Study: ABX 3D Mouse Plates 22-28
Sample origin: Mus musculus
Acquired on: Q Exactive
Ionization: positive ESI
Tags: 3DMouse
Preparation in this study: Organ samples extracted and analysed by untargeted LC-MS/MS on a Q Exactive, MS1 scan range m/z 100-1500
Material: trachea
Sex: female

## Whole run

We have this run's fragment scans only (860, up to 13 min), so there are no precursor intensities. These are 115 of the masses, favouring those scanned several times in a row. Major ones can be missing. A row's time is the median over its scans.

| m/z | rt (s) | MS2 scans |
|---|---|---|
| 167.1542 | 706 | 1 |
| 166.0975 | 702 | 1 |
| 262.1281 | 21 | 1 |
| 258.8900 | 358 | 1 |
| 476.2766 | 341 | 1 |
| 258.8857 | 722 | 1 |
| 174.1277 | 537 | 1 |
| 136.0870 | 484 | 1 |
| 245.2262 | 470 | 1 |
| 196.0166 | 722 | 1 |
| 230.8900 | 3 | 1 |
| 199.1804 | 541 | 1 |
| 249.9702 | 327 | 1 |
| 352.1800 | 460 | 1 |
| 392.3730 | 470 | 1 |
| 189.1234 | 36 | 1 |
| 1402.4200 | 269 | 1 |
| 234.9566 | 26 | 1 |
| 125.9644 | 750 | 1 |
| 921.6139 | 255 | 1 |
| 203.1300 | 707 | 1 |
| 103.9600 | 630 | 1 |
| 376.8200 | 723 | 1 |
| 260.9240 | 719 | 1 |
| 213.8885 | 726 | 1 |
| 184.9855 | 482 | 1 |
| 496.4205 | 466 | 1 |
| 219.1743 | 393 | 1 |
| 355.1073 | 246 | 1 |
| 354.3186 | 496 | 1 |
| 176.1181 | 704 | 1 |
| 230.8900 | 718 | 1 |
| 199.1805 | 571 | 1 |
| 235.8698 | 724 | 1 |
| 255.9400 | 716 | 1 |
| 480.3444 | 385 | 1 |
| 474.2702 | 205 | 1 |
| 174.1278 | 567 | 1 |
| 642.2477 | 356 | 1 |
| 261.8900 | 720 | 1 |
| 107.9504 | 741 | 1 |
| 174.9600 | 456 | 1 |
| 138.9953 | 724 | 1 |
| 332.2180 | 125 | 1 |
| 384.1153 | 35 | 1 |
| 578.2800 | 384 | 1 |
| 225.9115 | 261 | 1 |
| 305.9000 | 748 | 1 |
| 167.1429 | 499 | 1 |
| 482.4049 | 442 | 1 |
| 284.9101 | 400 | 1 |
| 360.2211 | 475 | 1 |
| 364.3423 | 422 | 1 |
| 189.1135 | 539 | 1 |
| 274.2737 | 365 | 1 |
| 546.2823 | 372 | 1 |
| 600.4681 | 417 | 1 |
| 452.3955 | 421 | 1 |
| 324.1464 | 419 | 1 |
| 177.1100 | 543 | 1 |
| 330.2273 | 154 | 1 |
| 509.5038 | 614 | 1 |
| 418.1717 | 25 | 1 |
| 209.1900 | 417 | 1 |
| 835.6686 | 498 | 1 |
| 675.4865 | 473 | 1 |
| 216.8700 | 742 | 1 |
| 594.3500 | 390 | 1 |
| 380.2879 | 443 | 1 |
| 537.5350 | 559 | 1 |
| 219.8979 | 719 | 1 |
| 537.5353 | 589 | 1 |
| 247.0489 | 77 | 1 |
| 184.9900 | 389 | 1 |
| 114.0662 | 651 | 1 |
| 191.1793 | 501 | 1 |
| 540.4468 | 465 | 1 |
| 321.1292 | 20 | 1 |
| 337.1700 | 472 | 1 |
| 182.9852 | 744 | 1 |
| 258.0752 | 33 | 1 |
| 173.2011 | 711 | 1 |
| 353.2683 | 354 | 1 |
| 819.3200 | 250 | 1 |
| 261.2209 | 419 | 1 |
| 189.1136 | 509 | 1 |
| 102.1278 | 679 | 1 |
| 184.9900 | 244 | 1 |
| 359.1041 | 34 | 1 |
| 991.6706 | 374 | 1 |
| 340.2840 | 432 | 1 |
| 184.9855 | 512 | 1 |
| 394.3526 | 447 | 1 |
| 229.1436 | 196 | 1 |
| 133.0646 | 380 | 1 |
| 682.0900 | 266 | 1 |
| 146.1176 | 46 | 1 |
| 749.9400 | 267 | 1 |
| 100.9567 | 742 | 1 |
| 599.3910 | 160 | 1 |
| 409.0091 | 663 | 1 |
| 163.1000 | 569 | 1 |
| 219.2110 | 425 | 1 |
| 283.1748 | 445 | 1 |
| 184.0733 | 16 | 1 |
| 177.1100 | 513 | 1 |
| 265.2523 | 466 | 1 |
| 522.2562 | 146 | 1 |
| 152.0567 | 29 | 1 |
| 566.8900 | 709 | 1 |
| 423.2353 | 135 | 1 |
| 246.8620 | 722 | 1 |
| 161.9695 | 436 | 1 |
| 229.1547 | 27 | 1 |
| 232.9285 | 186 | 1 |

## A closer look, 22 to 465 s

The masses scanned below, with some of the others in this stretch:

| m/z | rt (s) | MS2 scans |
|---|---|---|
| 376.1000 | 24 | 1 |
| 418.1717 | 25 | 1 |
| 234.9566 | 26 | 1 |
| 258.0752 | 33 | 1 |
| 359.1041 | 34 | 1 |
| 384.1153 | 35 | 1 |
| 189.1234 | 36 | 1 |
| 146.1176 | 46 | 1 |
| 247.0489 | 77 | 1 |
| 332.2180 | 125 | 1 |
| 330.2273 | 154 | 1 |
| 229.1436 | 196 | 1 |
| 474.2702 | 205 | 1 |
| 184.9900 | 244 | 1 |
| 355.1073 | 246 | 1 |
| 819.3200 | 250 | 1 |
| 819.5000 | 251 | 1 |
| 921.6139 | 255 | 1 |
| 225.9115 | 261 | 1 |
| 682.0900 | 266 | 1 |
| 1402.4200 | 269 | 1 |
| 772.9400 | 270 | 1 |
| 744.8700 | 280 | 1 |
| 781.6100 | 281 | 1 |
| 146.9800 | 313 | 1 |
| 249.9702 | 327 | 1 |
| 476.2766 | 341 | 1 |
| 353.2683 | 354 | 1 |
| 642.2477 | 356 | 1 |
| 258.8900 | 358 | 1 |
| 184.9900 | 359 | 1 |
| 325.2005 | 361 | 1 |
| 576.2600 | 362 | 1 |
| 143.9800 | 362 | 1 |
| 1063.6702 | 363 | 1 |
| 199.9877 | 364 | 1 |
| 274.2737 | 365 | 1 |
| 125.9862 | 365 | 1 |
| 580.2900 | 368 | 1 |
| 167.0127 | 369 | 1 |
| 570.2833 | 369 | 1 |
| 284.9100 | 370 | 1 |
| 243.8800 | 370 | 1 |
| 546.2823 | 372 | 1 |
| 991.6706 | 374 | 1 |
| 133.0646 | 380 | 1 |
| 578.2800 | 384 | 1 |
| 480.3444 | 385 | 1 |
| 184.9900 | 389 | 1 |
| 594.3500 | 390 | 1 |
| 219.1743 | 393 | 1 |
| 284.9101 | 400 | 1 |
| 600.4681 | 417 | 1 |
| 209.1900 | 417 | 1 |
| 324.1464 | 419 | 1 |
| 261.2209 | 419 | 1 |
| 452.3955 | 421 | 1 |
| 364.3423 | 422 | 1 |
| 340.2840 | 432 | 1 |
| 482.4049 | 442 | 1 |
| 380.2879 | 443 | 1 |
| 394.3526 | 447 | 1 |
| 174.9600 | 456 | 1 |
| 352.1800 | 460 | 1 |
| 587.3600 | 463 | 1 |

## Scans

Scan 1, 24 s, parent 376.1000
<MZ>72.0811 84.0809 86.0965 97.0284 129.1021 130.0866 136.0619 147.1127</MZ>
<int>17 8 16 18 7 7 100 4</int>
Tentatively CCOP(=O)(O)OCC1OC(n2cnc3c(N)ncnc32)C(O)C1O (C12H18N5O7P, [M+H]+).
Peak formulas, by exact mass:
- 147.1127 C6H15N2O2+
- 136.0619 C5H6N5+
- 130.0866 C6H12NO2+
- 129.1021 C6H13N2O+
- 97.0284 C5H5O2+
- 86.0965 C5H12N+
- 84.0809 C5H10N+
- 72.0811 C4H10N+
Ranked candidates for C12H18N5O7P [M+H]+:
- CCOP(=O)(O)OCC1OC(n2cnc3c(N)ncnc32)C(O)C1O, p=51%
- not listed, p=49%

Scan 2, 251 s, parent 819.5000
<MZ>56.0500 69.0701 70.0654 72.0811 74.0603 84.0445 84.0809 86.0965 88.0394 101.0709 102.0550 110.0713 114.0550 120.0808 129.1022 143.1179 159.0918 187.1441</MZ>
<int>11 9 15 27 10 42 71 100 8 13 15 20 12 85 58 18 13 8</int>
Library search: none. No formula scored well. Small ions: 159.0918 C10H11N2+, 143.1179 C7H15N2O+, 129.1022 C6H13N2O+, 120.0808 C8H10N+, 114.0550 C5H8NO2+, 110.0713 C5H8N3+, 102.0550 C4H8NO2+, 101.0709 C4H9N2O+, 88.0394 C3H6NO2+, 86.0965 C5H12N+, 84.0809 C5H10N+, 84.0445 C4H6NO+, 74.0603 C3H8NO+, 72.0811 C4H10N+, 70.0654 C4H8N+, 69.0701 C5H9+, 56.0500 C3H6N+. Commonly read as 120.0808 (phenylalanine immonium), 110.0713 (histidine immonium), 86.0965 (leucine or isoleucine immonium), though other structures fit.

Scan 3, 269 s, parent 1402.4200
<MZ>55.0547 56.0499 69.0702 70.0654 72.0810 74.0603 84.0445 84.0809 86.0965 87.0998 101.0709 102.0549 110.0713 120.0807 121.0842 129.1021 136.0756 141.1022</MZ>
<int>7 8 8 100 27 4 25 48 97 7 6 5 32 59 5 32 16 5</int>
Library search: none. No formula scored well. Small ions: 141.1022 C7H13N2O+, 136.0756 C8H10NO+, 129.1021 C6H13N2O+, 120.0807 C8H10N+, 110.0713 C5H8N3+, 101.0709 C4H9N2O+, 86.0965 C5H12N+, 84.0809 C5H10N+, 84.0445 C4H6NO+, 72.0810 C4H10N+, 70.0654 C4H8N+, 69.0702 C5H9+, 56.0499 C3H6N+, 55.0547 C4H7+. Commonly read as 136.0756 (tyrosine immonium), 120.0807 (phenylalanine immonium), 110.0713 (histidine immonium), though other structures fit.

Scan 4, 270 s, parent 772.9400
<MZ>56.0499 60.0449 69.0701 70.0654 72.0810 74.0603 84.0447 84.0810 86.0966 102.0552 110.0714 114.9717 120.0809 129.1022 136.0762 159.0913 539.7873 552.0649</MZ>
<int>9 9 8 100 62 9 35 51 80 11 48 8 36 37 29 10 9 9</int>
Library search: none. No formula scored well. Small ions: 159.0913 C10H11N2+, 136.0762 C8H10NO+, 129.1022 C6H13N2O+, 120.0809 C8H10N+, 110.0714 C5H8N3+, 102.0552 C4H8NO2+, 86.0966 C5H12N+, 84.0810 C5H10N+, 84.0447 C4H6NO+, 74.0603 C3H8NO+, 72.0810 C4H10N+, 70.0654 C4H8N+, 69.0701 C5H9+, 60.0449 C2H6NO+, 56.0499 C3H6N+. Commonly read as 136.0762 (tyrosine immonium), 120.0809 (phenylalanine immonium), 110.0714 (histidine immonium), though other structures fit.

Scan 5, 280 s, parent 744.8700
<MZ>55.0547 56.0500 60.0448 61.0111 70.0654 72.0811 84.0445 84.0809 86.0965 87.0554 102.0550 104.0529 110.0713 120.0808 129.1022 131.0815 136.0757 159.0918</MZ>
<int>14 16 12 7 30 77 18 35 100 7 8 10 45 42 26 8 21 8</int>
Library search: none. No formula scored well. Small ions: 159.0918 C10H11N2+, 136.0757 C8H10NO+, 131.0815 C5H11N2O2+, 129.1022 C6H13N2O+, 120.0808 C8H10N+, 110.0713 C5H8N3+, 102.0550 C4H8NO2+, 87.0554 C3H7N2O+, 86.0965 C5H12N+, 84.0809 C5H10N+, 84.0445 C4H6NO+, 72.0811 C4H10N+, 70.0654 C4H8N+, 60.0448 C2H6NO+, 56.0500 C3H6N+, 55.0547 C4H7+. Commonly read as 136.0757 (tyrosine immonium), 120.0808 (phenylalanine immonium), 110.0713 (histidine immonium), though other structures fit.

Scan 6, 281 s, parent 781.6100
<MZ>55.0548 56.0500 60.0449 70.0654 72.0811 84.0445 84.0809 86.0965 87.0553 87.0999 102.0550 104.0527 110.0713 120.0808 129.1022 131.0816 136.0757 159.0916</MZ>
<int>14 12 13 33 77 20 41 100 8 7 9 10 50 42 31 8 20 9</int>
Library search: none. No formula scored well. Small ions: 159.0916 C10H11N2+, 136.0757 C8H10NO+, 131.0816 C5H11N2O2+, 129.1022 C6H13N2O+, 120.0808 C8H10N+, 110.0713 C5H8N3+, 102.0550 C4H8NO2+, 87.0553 C3H7N2O+, 86.0965 C5H12N+, 84.0809 C5H10N+, 84.0445 C4H6NO+, 72.0811 C4H10N+, 70.0654 C4H8N+, 60.0449 C2H6NO+, 56.0500 C3H6N+, 55.0548 C4H7+. Commonly read as 136.0757 (tyrosine immonium), 120.0808 (phenylalanine immonium), 110.0713 (histidine immonium), though other structures fit.

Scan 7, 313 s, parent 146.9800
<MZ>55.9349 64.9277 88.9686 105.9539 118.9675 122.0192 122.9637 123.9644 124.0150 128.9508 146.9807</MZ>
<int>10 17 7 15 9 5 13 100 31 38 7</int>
Reads as inorganic or metal-containing ion. This scan alone may not settle the call.

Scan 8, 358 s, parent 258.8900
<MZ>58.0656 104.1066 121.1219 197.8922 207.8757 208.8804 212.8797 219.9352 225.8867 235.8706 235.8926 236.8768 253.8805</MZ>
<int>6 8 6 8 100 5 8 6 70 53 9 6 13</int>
Reads as inorganic or metal-containing ion.

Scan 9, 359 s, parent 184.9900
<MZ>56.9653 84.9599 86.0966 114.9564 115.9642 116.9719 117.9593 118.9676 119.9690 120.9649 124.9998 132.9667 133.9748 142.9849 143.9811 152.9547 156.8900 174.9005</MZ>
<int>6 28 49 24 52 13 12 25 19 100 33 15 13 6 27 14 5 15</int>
Reads as inorganic or metal-containing ion.

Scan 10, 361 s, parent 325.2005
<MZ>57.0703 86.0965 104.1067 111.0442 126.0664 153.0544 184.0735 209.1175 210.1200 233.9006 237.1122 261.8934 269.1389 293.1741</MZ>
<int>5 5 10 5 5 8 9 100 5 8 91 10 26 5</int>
Ion C18H29O5+, likely [M+H]+ of C18H28O5; structure open.
Peak formulas, by exact mass:
- 293.1741 C17H25O4+
- 269.1389 C14H21O5+
- 237.1122 C13H17O4+
- 209.1175 C12H17O3+
- 153.0544 C8H9O3+
- 111.0442 C6H7O2+
- 57.0703 C4H9+

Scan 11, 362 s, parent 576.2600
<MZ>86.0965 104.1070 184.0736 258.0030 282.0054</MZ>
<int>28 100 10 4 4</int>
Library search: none. No formula scored well. Small ions: 104.1070 C5H14NO+, 86.0965 C5H12N+. Commonly read as 104.1070 (choline), though other structures fit.

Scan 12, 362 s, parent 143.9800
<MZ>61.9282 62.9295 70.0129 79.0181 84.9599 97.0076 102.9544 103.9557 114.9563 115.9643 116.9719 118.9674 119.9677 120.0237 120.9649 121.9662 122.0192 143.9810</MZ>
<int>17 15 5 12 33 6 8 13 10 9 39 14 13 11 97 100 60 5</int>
Reads as inorganic or metal-containing ion.

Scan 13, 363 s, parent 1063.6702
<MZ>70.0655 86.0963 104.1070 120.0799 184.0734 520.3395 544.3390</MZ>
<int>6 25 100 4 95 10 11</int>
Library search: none. No formula scored well. Small ions: 104.1070 C5H14NO+, 86.0963 C5H12N+, 70.0655 C4H8N+. Commonly read as 104.1070 (choline), though other structures fit.

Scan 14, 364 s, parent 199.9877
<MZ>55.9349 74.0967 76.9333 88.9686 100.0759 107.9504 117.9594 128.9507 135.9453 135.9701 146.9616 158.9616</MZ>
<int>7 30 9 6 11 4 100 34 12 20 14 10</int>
Reads as inorganic or metal-containing ion.

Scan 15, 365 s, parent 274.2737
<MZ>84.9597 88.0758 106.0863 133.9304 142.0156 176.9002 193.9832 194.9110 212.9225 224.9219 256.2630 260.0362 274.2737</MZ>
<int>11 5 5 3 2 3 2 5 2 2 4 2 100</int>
Best ion formula, uncertain: C16H36NO2+.

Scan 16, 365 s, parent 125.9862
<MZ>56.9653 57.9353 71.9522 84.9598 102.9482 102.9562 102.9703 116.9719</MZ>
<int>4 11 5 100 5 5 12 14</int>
Reads as inorganic or metal-containing ion.

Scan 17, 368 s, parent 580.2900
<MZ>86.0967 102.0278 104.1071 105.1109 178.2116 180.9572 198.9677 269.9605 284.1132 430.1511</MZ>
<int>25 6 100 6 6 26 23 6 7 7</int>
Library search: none. No formula scored well. Small ions: 104.1071 C5H14NO+, 86.0967 C5H12N+. Commonly read as 104.1071 (choline), 86.0967 (leucine or isoleucine immonium), though other structures fit.

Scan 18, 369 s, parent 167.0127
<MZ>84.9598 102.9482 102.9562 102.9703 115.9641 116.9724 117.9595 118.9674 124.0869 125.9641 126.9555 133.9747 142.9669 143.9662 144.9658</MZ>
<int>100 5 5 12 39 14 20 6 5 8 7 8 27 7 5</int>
Reads as inorganic or metal-containing ion.

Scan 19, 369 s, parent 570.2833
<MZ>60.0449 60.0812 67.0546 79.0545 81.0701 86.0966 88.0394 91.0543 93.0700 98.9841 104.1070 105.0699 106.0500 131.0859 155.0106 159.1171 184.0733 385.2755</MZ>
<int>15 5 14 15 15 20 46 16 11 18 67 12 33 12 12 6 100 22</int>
A weak lead: LPS 22:6, C28H44NO9P, [M+H]+.
Peak formulas, by exact mass:
- 184.0733 C5H15NO4P+
- 159.1171 C12H15+
- 155.0106 C3H8O5P+
- 131.0859 C10H11+
- 106.0500 C3H8NO3+
- 105.0699 C8H9+
- 104.1070 C5H14NO+
- 98.9841 H4O4P+
- 93.0700 C7H9+
- 91.0543 C7H7+
- 88.0394 C3H6NO2+
- 86.0966 C5H12N+
- 81.0701 C6H9+
- 79.0545 C6H7+
- 67.0546 C5H7+
- 60.0812 C3H10N+
- 60.0449 C2H6NO+

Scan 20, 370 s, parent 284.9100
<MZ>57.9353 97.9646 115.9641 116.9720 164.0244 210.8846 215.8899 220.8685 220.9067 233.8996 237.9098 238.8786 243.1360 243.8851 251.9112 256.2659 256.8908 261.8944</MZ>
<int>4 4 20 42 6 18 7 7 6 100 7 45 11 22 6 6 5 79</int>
Reads as inorganic or metal-containing ion.

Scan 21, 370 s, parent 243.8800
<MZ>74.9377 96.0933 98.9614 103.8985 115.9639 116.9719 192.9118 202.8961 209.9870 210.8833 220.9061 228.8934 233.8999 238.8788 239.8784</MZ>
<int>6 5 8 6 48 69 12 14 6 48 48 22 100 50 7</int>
Reads as inorganic or metal-containing ion.

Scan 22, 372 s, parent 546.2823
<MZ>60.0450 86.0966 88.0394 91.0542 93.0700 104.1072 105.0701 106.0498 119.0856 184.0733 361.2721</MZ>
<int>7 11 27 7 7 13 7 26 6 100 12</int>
A weak lead: LPS 20:4, C26H44NO9P, [M+H]+.
Peak formulas, by exact mass:
- 184.0733 C5H15NO4P+
- 119.0856 C9H11+
- 106.0498 C3H8NO3+
- 105.0701 C8H9+
- 104.1072 C5H14NO+
- 93.0700 C7H9+
- 91.0542 C7H7+
- 88.0394 C3H6NO2+
- 86.0966 C5H12N+
- 60.0450 C2H6NO+

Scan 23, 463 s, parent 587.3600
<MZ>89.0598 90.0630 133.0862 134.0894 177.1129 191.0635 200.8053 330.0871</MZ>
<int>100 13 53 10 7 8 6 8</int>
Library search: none. No formula scored well. Small ions: 133.0862 C6H13O3+, 89.0598 C4H9O2+. Commonly read as 133.0862 (polyethylene glycol unit), 89.0598 (polyethylene glycol unit), though other structures fit.

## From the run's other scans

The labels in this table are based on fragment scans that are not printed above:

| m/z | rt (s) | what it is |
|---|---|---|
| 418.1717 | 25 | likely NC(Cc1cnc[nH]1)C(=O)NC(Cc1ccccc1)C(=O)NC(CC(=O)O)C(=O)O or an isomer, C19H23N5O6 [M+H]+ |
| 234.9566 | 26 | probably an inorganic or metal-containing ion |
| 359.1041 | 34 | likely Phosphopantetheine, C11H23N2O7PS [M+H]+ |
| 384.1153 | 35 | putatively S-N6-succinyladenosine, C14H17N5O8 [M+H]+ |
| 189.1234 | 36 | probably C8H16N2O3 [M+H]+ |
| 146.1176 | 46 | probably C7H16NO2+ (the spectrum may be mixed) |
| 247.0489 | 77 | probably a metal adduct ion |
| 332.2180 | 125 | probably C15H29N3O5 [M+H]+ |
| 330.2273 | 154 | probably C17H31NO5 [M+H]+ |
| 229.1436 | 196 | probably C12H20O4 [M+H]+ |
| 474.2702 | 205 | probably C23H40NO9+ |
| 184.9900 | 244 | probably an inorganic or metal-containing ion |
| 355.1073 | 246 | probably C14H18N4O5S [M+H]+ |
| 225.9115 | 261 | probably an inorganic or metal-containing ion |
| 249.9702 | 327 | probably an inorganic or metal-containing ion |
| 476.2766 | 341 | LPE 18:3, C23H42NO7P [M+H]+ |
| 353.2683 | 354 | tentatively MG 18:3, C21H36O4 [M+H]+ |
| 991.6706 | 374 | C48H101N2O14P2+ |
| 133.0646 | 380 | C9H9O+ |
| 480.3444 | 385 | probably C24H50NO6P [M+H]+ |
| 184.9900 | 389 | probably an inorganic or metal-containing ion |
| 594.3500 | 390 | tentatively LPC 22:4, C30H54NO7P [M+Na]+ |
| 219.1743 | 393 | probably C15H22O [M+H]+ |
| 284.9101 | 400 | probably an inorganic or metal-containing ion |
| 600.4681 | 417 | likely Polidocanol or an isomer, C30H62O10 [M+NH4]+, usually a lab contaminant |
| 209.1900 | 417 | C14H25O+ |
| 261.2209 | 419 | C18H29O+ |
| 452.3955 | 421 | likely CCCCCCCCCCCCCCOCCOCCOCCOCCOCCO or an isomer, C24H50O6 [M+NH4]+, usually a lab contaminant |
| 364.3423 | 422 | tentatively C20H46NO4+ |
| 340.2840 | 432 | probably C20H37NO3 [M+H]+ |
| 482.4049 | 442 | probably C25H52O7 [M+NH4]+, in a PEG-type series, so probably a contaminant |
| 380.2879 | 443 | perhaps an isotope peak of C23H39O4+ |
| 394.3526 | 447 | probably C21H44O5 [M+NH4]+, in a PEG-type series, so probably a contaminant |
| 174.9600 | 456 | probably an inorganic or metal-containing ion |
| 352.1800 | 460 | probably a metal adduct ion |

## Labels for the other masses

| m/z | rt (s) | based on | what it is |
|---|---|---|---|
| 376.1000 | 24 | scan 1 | tentatively CCOP(=O)(O)OCC1OC(n2cnc3c(N)ncnc32)C(O)C1O, C12H18N5O7P [M+H]+ |
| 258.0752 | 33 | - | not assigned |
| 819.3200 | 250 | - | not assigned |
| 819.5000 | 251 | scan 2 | not assigned |
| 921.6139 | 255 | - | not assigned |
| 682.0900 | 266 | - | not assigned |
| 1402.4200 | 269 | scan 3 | not assigned |
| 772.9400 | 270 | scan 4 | not assigned |
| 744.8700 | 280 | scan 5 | not assigned |
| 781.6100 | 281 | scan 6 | not assigned |
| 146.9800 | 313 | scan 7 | probably an inorganic or metal-containing ion |
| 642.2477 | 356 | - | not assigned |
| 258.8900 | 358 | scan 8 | probably an inorganic or metal-containing ion |
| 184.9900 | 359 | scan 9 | probably an inorganic or metal-containing ion |
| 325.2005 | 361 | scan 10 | probably C18H28O5 [M+H]+ |
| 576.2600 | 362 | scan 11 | not assigned |
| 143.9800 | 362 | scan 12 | probably an inorganic or metal-containing ion |
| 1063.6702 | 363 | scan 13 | not assigned |
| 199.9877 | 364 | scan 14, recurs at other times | probably an inorganic or metal-containing ion (perhaps background, or a peak's tail) |
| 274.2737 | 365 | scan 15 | tentatively C16H36NO2+ |
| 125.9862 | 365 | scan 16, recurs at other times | probably an inorganic or metal-containing ion (perhaps background, or a peak's tail) |
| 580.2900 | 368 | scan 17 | not assigned |
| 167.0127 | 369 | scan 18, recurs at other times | probably an inorganic or metal-containing ion (perhaps background, or a peak's tail) |
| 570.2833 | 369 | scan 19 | tentatively LPS 22:6, C28H44NO9P [M+H]+ |
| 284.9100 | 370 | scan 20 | probably an inorganic or metal-containing ion |
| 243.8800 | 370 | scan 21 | probably an inorganic or metal-containing ion |
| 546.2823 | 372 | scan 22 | tentatively LPS 20:4, C26H44NO9P [M+H]+ |
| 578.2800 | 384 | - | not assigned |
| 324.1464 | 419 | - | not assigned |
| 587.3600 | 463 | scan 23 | not assigned |